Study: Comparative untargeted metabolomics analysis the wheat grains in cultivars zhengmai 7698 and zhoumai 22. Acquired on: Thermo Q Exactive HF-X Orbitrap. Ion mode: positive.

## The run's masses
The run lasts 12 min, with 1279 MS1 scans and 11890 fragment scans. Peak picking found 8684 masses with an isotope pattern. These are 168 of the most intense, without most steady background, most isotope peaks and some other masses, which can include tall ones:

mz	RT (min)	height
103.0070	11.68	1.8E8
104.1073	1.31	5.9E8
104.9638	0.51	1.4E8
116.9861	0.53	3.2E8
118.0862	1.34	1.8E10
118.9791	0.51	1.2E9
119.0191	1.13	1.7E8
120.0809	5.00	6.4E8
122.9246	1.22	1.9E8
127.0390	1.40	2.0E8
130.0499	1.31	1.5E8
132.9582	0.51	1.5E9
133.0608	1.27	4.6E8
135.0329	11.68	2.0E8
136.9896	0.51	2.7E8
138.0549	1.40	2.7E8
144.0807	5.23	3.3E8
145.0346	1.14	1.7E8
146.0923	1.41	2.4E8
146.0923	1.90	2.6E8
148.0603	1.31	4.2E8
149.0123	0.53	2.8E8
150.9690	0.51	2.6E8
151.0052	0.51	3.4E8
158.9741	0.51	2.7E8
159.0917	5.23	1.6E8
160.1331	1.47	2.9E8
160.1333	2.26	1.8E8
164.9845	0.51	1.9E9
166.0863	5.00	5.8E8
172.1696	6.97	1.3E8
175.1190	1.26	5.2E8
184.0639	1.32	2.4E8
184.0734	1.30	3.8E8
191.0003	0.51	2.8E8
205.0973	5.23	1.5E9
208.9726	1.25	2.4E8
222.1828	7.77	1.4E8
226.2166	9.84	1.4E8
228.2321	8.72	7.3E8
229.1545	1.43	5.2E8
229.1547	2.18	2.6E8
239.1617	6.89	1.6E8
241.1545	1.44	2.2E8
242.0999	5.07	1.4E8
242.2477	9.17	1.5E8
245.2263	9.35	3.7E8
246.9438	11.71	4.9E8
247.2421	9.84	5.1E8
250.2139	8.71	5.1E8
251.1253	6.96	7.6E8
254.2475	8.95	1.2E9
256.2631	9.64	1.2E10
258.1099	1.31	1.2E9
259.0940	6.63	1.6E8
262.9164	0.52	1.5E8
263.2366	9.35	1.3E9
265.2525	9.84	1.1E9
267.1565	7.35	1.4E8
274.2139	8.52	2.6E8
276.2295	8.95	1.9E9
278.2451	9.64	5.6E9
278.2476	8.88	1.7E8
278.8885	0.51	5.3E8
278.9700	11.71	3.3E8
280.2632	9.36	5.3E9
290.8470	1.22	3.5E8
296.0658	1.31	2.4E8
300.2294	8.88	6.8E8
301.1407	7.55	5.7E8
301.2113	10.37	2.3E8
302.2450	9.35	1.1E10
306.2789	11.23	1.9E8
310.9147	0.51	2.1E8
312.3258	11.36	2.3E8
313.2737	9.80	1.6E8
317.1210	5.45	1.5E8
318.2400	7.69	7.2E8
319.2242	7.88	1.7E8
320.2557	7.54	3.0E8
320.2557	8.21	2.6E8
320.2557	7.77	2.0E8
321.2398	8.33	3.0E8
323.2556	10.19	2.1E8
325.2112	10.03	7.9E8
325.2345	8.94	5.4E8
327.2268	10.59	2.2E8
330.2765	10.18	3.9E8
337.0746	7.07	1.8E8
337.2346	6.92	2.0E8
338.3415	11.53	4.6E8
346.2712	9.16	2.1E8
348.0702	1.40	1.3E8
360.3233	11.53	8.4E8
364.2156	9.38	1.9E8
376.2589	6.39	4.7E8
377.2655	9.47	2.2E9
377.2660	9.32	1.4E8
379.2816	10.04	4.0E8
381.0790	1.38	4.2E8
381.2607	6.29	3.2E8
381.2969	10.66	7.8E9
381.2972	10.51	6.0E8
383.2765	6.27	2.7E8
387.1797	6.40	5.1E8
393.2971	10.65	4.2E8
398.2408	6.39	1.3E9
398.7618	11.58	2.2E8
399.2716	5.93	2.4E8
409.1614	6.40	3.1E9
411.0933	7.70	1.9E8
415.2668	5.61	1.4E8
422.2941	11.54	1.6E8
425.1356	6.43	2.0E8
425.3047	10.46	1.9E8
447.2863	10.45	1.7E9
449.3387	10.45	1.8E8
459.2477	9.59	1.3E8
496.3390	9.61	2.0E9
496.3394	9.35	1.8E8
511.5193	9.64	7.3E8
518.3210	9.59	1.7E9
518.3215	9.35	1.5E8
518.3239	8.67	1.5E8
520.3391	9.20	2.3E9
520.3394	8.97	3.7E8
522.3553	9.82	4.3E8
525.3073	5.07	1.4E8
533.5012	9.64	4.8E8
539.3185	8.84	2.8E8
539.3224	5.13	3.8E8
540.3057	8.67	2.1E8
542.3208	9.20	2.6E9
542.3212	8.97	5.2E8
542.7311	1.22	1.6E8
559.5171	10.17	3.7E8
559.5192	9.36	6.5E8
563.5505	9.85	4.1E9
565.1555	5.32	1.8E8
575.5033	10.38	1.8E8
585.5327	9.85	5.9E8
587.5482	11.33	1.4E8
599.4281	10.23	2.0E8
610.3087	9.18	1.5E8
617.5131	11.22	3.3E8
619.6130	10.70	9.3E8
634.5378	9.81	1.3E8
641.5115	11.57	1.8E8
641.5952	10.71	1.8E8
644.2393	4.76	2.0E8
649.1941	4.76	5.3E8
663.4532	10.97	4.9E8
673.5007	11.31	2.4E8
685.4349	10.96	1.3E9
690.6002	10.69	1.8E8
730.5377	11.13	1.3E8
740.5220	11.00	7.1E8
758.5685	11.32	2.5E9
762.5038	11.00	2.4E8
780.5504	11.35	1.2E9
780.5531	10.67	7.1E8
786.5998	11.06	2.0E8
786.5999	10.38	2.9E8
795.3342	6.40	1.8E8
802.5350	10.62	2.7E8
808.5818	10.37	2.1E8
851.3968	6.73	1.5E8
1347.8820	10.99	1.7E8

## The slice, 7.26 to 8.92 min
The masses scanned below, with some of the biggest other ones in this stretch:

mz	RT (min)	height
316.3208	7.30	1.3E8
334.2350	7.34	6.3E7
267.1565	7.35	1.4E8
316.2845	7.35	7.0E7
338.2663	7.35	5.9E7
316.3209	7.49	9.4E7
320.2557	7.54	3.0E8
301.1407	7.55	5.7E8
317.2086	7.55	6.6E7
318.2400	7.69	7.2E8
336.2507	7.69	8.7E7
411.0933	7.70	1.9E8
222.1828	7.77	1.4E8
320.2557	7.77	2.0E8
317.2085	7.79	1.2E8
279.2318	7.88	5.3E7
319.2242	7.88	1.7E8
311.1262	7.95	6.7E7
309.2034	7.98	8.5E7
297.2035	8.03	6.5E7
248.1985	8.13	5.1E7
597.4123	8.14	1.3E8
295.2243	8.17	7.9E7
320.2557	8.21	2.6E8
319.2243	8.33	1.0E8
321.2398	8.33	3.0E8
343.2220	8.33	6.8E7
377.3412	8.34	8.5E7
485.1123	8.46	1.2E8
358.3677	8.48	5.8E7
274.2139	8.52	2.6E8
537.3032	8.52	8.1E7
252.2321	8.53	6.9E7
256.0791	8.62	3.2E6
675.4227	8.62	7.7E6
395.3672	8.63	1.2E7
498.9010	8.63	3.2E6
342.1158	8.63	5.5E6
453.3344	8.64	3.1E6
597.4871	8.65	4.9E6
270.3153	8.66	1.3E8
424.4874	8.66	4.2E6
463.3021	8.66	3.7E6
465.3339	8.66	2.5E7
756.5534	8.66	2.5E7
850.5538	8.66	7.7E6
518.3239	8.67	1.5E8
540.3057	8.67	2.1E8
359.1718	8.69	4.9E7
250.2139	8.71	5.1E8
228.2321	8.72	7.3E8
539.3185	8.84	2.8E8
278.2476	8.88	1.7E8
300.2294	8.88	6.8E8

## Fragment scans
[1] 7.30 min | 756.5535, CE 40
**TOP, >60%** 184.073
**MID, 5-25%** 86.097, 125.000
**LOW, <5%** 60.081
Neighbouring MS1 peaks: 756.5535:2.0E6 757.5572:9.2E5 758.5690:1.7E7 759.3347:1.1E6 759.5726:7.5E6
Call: PC 34:3, C42H78NO8P, [M+H]+; phosphatidylcholine by its class-specific fragments. Sum composition; the individual chains are not resolved.
Peak assignments:
- 86.097 = C5H12N+
- 125.000 = C2H6O4P+
- 184.073 = C5H15NO4P+

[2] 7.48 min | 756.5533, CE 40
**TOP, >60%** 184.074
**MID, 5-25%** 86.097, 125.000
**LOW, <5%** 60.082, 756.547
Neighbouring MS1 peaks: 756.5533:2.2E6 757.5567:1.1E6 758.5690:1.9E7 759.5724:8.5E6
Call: PC 34:3, C42H78NO8P, [M+H]+; phosphatidylcholine by its class-specific fragments.
Peak assignments:
- 60.082 = C3H10N+
- 86.097 = C5H12N+
- 125.000 = C2H6O4P+
- 184.074 = C5H15NO4P+
- 756.547 = C42H79NO8P+ precursor

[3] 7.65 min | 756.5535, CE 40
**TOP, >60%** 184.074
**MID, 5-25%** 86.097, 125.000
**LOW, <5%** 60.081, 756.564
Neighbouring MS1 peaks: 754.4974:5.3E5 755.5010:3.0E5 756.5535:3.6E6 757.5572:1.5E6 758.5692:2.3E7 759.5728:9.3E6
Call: phosphatidylcholine; PC 34:3; C42H78NO8P; [M+H]+.
Peak assignments:
- 60.081 = C3H10N+
- 86.097 = C5H12N+
- 125.000 = C2H6O4P+
- 184.074 = C5H15NO4P+
- 756.564 = C42H79NO8P+ precursor

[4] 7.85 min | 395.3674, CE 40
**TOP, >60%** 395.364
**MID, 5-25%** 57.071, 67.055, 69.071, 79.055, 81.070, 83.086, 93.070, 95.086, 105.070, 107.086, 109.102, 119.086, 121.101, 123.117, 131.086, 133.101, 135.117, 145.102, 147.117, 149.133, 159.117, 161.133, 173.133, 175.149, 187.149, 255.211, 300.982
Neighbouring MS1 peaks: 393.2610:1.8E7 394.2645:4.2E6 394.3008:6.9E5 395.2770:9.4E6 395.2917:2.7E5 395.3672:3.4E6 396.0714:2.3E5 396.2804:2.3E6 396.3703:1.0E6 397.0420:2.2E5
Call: Ion C29H47+, likely [M+H-2H2O]+ of C29H50O2; structure open. Estimated probability 0.85. Likely class: Steroids and steroid derivatives. The spectrum may be mixed.
Peak assignments:
- 57.071 = C4H9+
- 67.055 = C5H7+
- 69.071 = C5H9+
- 79.055 = C6H7+
- 81.070 = C6H9+
- 83.086 = C6H11+
- 93.070 = C7H9+
- 95.086 = C7H11+
- 105.070 = C8H9+
- 107.086 = C8H11+
- 109.102 = C8H13+
- 119.086 = C9H11+
- 121.101 = C9H13+
- 123.117 = C9H15+
- 131.086 = C10H11+
- 133.101 = C10H13+
- 135.117 = C10H15+
- 145.102 = C11H13+
- 147.117 = C11H15+
- 149.133 = C11H17+
- 159.117 = C12H15+
- 161.133 = C12H17+
- 173.133 = C13H17+
- 175.149 = C13H19+
- 187.149 = C14H19+
- 255.211 = C19H27+ (loss of C10H20)
- 395.364 = C29H47+ precursor

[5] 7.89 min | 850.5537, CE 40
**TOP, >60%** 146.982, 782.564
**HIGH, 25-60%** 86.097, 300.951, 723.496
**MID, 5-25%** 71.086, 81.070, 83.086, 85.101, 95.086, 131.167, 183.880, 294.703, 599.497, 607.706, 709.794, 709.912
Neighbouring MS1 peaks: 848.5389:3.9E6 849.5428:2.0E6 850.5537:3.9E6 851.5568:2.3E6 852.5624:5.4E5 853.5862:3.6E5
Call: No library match. Formula: undetermined. By mass alone: 95.086 C7H11+, 86.097 C5H12N+, 85.101 C6H13+, 83.086 C6H11+, 81.070 C6H9+, 71.086 C5H11+. Possible markers: 86.097 (leucine or isoleucine immonium).

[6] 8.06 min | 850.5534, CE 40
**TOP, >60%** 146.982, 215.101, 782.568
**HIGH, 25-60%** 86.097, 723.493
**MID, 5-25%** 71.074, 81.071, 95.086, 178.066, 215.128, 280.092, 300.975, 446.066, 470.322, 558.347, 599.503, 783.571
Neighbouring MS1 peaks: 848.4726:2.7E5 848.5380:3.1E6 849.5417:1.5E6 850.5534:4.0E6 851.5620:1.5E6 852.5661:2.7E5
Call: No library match. Formula: undetermined. By mass alone: 95.086 C7H11+, 86.097 C5H12N+, 81.071 C6H9+. Possible markers: 86.097 (leucine or isoleucine immonium).

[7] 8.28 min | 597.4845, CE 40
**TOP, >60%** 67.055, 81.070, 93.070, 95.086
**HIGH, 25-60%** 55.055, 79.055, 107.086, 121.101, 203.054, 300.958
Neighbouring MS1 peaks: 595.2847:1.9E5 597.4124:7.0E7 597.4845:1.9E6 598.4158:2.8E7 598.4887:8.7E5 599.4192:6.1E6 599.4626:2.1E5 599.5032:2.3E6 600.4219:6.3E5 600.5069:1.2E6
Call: Ion formula probably C39H65O4+. The spectrum may be mixed.
Peak assignments:
- 55.055 = C4H7+
- 67.055 = C5H7+
- 79.055 = C6H7+
- 81.070 = C6H9+
- 93.070 = C7H9+
- 95.086 = C7H11+
- 107.086 = C8H11+
- 121.101 = C9H13+

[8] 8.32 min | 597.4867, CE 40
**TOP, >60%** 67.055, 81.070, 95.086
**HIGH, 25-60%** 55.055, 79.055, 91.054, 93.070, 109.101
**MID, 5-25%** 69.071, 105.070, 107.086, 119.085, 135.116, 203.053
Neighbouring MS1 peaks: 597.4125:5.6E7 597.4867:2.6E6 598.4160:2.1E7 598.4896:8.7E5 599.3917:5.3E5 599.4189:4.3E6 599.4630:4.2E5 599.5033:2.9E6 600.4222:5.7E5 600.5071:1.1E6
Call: Ion formula probably C39H65O4+. The spectrum may be mixed.
Peak assignments:
- 55.055 = C4H7+
- 67.055 = C5H7+
- 69.071 = C5H9+
- 79.055 = C6H7+
- 81.070 = C6H9+
- 91.054 = C7H7+
- 93.070 = C7H9+
- 95.086 = C7H11+
- 105.070 = C8H9+
- 107.086 = C8H11+
- 109.101 = C8H13+
- 119.085 = C9H11+
- 135.116 = C10H15+

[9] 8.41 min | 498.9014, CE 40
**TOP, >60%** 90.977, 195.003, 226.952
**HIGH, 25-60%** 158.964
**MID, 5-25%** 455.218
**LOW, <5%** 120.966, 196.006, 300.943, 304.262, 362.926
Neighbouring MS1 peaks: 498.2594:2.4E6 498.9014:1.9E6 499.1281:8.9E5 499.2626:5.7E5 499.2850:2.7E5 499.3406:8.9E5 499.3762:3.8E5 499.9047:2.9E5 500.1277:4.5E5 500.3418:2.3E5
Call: Reads as salt cluster ion. A better scan would help confirm this. Estimated probability 0.94. The spectrum may be mixed.

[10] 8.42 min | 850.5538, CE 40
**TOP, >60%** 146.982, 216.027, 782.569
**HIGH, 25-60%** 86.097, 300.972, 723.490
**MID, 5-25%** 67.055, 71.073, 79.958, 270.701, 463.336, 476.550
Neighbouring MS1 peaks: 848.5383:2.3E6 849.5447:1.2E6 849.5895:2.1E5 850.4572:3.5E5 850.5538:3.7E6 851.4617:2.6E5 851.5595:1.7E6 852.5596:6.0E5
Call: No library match. Formula: undetermined. By mass alone: 86.097 C5H12N+, 67.055 C5H7+. Possible markers: 86.097 (leucine or isoleucine immonium).

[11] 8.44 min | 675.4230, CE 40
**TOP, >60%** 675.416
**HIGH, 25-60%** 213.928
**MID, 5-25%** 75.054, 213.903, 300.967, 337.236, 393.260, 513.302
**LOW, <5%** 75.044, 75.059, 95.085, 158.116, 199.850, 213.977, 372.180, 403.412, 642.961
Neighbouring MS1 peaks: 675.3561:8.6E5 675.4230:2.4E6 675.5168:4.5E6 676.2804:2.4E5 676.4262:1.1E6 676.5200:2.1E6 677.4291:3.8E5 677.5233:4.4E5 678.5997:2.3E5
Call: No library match. Formula: undetermined. By mass alone: 95.085 C7H11+, 75.044 C3H7O2+. The spectrum may be mixed.

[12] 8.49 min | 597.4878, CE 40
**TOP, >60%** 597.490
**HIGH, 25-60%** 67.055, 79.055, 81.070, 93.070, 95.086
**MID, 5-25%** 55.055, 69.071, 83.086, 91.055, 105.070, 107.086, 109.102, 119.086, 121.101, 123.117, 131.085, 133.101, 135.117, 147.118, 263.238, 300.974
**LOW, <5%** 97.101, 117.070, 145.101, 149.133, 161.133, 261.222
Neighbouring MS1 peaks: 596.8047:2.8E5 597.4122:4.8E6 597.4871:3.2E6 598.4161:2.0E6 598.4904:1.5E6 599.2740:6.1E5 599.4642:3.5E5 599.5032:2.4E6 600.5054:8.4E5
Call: Ion formula probably C39H65O4+. The spectrum may be mixed.
Peak assignments:
- 55.055 = C4H7+
- 67.055 = C5H7+
- 69.071 = C5H9+
- 79.055 = C6H7+
- 81.070 = C6H9+
- 83.086 = C6H11+
- 91.055 = C7H7+
- 93.070 = C7H9+
- 95.086 = C7H11+
- 97.101 = C7H13+
- 105.070 = C8H9+
- 107.086 = C8H11+
- 109.102 = C8H13+
- 117.070 = C9H9+
- 119.086 = C9H11+
- 121.101 = C9H13+
- 123.117 = C9H15+
- 131.085 = C10H11+
- 133.101 = C10H13+
- 135.117 = C10H15+
- 145.101 = C11H13+
- 147.118 = C11H15+
- 149.133 = C11H17+
- 161.133 = C12H17+
- 261.222 = C18H29O+
- 263.238 = C18H31O+
- 597.490 = C39H65O4+ precursor

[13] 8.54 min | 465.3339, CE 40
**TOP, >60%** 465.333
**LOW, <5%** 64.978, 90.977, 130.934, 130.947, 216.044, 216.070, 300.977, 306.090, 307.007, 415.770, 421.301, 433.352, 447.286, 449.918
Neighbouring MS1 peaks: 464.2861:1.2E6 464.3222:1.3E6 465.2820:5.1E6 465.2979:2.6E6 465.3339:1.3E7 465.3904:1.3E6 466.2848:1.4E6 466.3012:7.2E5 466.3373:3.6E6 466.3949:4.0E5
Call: Ion formula C29H46NaO3+; adduct and structure open. Another ion of the same compound would help confirm this.

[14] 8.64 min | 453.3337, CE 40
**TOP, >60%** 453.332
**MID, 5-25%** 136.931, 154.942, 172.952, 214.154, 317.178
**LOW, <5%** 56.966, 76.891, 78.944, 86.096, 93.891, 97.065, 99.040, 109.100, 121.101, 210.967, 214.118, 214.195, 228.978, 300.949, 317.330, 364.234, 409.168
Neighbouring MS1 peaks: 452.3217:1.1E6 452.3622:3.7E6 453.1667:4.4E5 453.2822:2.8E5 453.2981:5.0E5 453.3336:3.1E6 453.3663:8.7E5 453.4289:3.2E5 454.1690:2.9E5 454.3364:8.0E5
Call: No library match. Formula: undetermined. By mass alone: 121.101 C9H13+, 86.096 C5H12N+. Possible markers: 86.096 (leucine or isoleucine immonium).

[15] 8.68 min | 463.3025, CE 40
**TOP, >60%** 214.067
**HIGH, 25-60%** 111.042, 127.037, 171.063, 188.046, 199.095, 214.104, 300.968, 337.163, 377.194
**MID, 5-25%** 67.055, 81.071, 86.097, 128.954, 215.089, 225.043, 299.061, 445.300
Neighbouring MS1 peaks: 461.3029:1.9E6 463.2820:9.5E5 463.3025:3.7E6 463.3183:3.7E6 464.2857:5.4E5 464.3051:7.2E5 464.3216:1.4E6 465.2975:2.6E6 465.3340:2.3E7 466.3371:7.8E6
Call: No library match. Formula: undetermined. By mass alone: 86.097 C5H12N+, 81.071 C6H9+, 67.055 C5H7+. Possible markers: 86.097 (leucine or isoleucine immonium). The spectrum may be mixed.

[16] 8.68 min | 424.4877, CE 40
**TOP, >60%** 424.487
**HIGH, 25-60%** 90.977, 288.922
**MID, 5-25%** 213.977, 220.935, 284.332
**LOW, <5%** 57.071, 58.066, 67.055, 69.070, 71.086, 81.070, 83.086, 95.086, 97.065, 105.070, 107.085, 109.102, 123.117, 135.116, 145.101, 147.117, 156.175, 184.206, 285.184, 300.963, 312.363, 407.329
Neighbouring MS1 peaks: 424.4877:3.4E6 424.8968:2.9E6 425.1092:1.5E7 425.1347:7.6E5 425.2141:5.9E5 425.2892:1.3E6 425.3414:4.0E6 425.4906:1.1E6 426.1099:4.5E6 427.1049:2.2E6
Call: Ion C29H62N+, likely [M]+ of C29H62N; structure open. Much of the strong signal is not assigned to this ion. The spectrum may be mixed.

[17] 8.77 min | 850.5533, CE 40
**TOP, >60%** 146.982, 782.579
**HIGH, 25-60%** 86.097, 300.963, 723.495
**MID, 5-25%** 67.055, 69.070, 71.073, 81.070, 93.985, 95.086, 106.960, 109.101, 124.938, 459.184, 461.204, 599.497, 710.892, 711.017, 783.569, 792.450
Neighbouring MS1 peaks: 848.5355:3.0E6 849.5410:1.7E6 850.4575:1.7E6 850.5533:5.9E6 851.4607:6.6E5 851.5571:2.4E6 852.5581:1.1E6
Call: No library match. Formula: undetermined. By mass alone: 109.101 C8H13+, 95.086 C7H11+, 86.097 C5H12N+, 81.070 C6H9+, 69.070 C5H9+, 67.055 C5H7+. Possible markers: 86.097 (leucine or isoleucine immonium).

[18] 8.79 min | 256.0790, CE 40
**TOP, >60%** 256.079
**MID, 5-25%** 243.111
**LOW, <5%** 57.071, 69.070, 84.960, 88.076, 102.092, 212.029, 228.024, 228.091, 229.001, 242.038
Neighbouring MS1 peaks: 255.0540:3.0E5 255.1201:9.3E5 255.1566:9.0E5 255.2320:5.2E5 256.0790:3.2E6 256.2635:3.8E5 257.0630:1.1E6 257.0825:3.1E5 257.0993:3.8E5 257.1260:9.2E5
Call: Ion formula probably C9H15NNaO6+. Possibly formed in the source.

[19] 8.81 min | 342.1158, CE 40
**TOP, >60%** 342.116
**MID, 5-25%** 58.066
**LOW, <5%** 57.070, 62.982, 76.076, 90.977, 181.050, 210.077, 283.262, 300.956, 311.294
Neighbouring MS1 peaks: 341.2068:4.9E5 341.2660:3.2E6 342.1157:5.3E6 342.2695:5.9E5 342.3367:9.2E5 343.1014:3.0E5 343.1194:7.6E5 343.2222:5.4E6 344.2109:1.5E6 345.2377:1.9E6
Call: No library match. Formula: undetermined. By mass alone: 76.076 C3H10NO+, 58.066 C3H8N+, 57.070 C4H9+.

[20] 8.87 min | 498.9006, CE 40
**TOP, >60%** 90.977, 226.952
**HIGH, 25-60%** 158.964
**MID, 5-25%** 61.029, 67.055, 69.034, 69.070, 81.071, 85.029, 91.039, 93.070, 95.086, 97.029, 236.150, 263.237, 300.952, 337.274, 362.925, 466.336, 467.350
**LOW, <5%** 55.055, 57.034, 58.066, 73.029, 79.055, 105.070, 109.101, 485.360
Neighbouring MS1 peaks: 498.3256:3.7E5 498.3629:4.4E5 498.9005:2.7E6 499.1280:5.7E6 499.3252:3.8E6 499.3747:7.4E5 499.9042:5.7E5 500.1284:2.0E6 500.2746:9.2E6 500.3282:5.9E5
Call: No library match. Formula: undetermined. By mass alone: 97.029 C5H5O2+, 95.086 C7H11+, 93.070 C7H9+, 91.039 C3H7O3+, 85.029 C4H5O2+, 81.071 C6H9+, 69.070 C5H9+, 69.034 C4H5O+, 67.055 C5H7+, 61.029 C2H5O2+. The spectrum may be mixed.

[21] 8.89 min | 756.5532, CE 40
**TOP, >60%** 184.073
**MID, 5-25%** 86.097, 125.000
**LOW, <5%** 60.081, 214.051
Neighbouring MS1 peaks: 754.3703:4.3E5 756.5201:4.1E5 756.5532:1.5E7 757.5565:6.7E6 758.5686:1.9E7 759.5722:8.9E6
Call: [M+H]+ of PC 34:3, C42H78NO8P (rule-based lipid annotation).
Peak assignments:
- 86.097 = C5H12N+
- 125.000 = C2H6O4P+
- 184.073 = C5H15NO4P+

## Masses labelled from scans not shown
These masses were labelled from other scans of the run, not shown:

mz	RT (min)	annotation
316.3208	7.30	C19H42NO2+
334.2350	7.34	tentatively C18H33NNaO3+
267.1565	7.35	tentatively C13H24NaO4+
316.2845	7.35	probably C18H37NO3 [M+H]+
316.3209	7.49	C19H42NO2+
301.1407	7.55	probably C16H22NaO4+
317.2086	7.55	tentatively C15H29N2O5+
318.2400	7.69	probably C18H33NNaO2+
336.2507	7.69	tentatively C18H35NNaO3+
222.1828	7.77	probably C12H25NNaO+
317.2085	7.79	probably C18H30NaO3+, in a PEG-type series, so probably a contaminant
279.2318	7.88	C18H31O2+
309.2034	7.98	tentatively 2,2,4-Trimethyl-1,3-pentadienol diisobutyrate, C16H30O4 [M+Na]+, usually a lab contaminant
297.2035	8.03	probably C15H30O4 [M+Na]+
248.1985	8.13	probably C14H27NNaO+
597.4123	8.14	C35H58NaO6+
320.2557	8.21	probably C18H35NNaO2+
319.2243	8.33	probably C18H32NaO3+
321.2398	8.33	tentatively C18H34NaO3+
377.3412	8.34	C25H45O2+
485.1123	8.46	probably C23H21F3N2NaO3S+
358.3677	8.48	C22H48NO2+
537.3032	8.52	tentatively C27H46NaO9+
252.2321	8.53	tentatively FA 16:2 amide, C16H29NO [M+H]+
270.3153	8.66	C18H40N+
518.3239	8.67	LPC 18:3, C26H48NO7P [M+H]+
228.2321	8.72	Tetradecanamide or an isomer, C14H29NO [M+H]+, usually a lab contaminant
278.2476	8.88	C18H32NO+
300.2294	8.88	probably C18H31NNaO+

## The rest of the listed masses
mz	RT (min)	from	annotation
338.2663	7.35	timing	probably [M+Na]+ of the molecule that gives 316.2845 (C18H37NO3)
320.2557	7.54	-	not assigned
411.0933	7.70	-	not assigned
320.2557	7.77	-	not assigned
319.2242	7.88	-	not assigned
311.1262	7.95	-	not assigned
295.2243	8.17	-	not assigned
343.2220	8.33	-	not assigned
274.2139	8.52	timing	probably [M+Na]+ of the molecule that gives 252.2321 (tentatively FA 16:2 amide)
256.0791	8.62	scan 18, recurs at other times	tentatively C9H15NNaO6+ (perhaps background, or a peak's tail)
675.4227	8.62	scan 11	not assigned
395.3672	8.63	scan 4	probably C29H50O2 [M+H-2H2O]+ (the spectrum may be mixed)
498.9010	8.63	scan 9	probably a salt cluster ion
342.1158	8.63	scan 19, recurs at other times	not assigned (perhaps background, or a peak's tail)
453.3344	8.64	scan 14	not assigned
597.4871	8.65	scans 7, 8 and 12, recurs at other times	tentatively C39H65O4+ (the spectrum may be mixed) (perhaps background, or a peak's tail)
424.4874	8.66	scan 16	probably C29H62N [M]+ (the spectrum may be mixed)
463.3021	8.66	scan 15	not assigned
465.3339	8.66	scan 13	probably C29H46NaO3+
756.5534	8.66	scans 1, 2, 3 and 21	PC 34:3, C42H78NO8P [M+H]+
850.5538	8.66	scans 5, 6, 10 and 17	not assigned
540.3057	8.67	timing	probably [M+Na]+ of the molecule that gives 518.3239 (LPC 18:3)
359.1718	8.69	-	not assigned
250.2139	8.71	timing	probably [M+Na]+ of the molecule that gives 228.2321 (Tetradecanamide or an isomer), usually a lab contaminant
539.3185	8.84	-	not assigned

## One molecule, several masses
- At 7.35 min, 2 masses probably come from one molecule, C18H37NO3: 316.2845 [M+H]+ and 338.2663 [M+Na]+.
- At 8.53 min, 2 masses probably come from one molecule, tentatively FA 16:2 amide (C16H29NO): 252.2321 [M+H]+ and 274.2139 [M+Na]+.
- At 8.67 min, 2 masses probably come from one molecule, LPC 18:3 (C26H48NO7P): 518.3239 [M+H]+ and 540.3057 [M+Na]+.
- At 8.72 min, 2 masses probably come from one molecule, Tetradecanamide or an isomer (C14H29NO), usually a lab contaminant: 228.2321 [M+H]+ and 250.2139 [M+Na]+.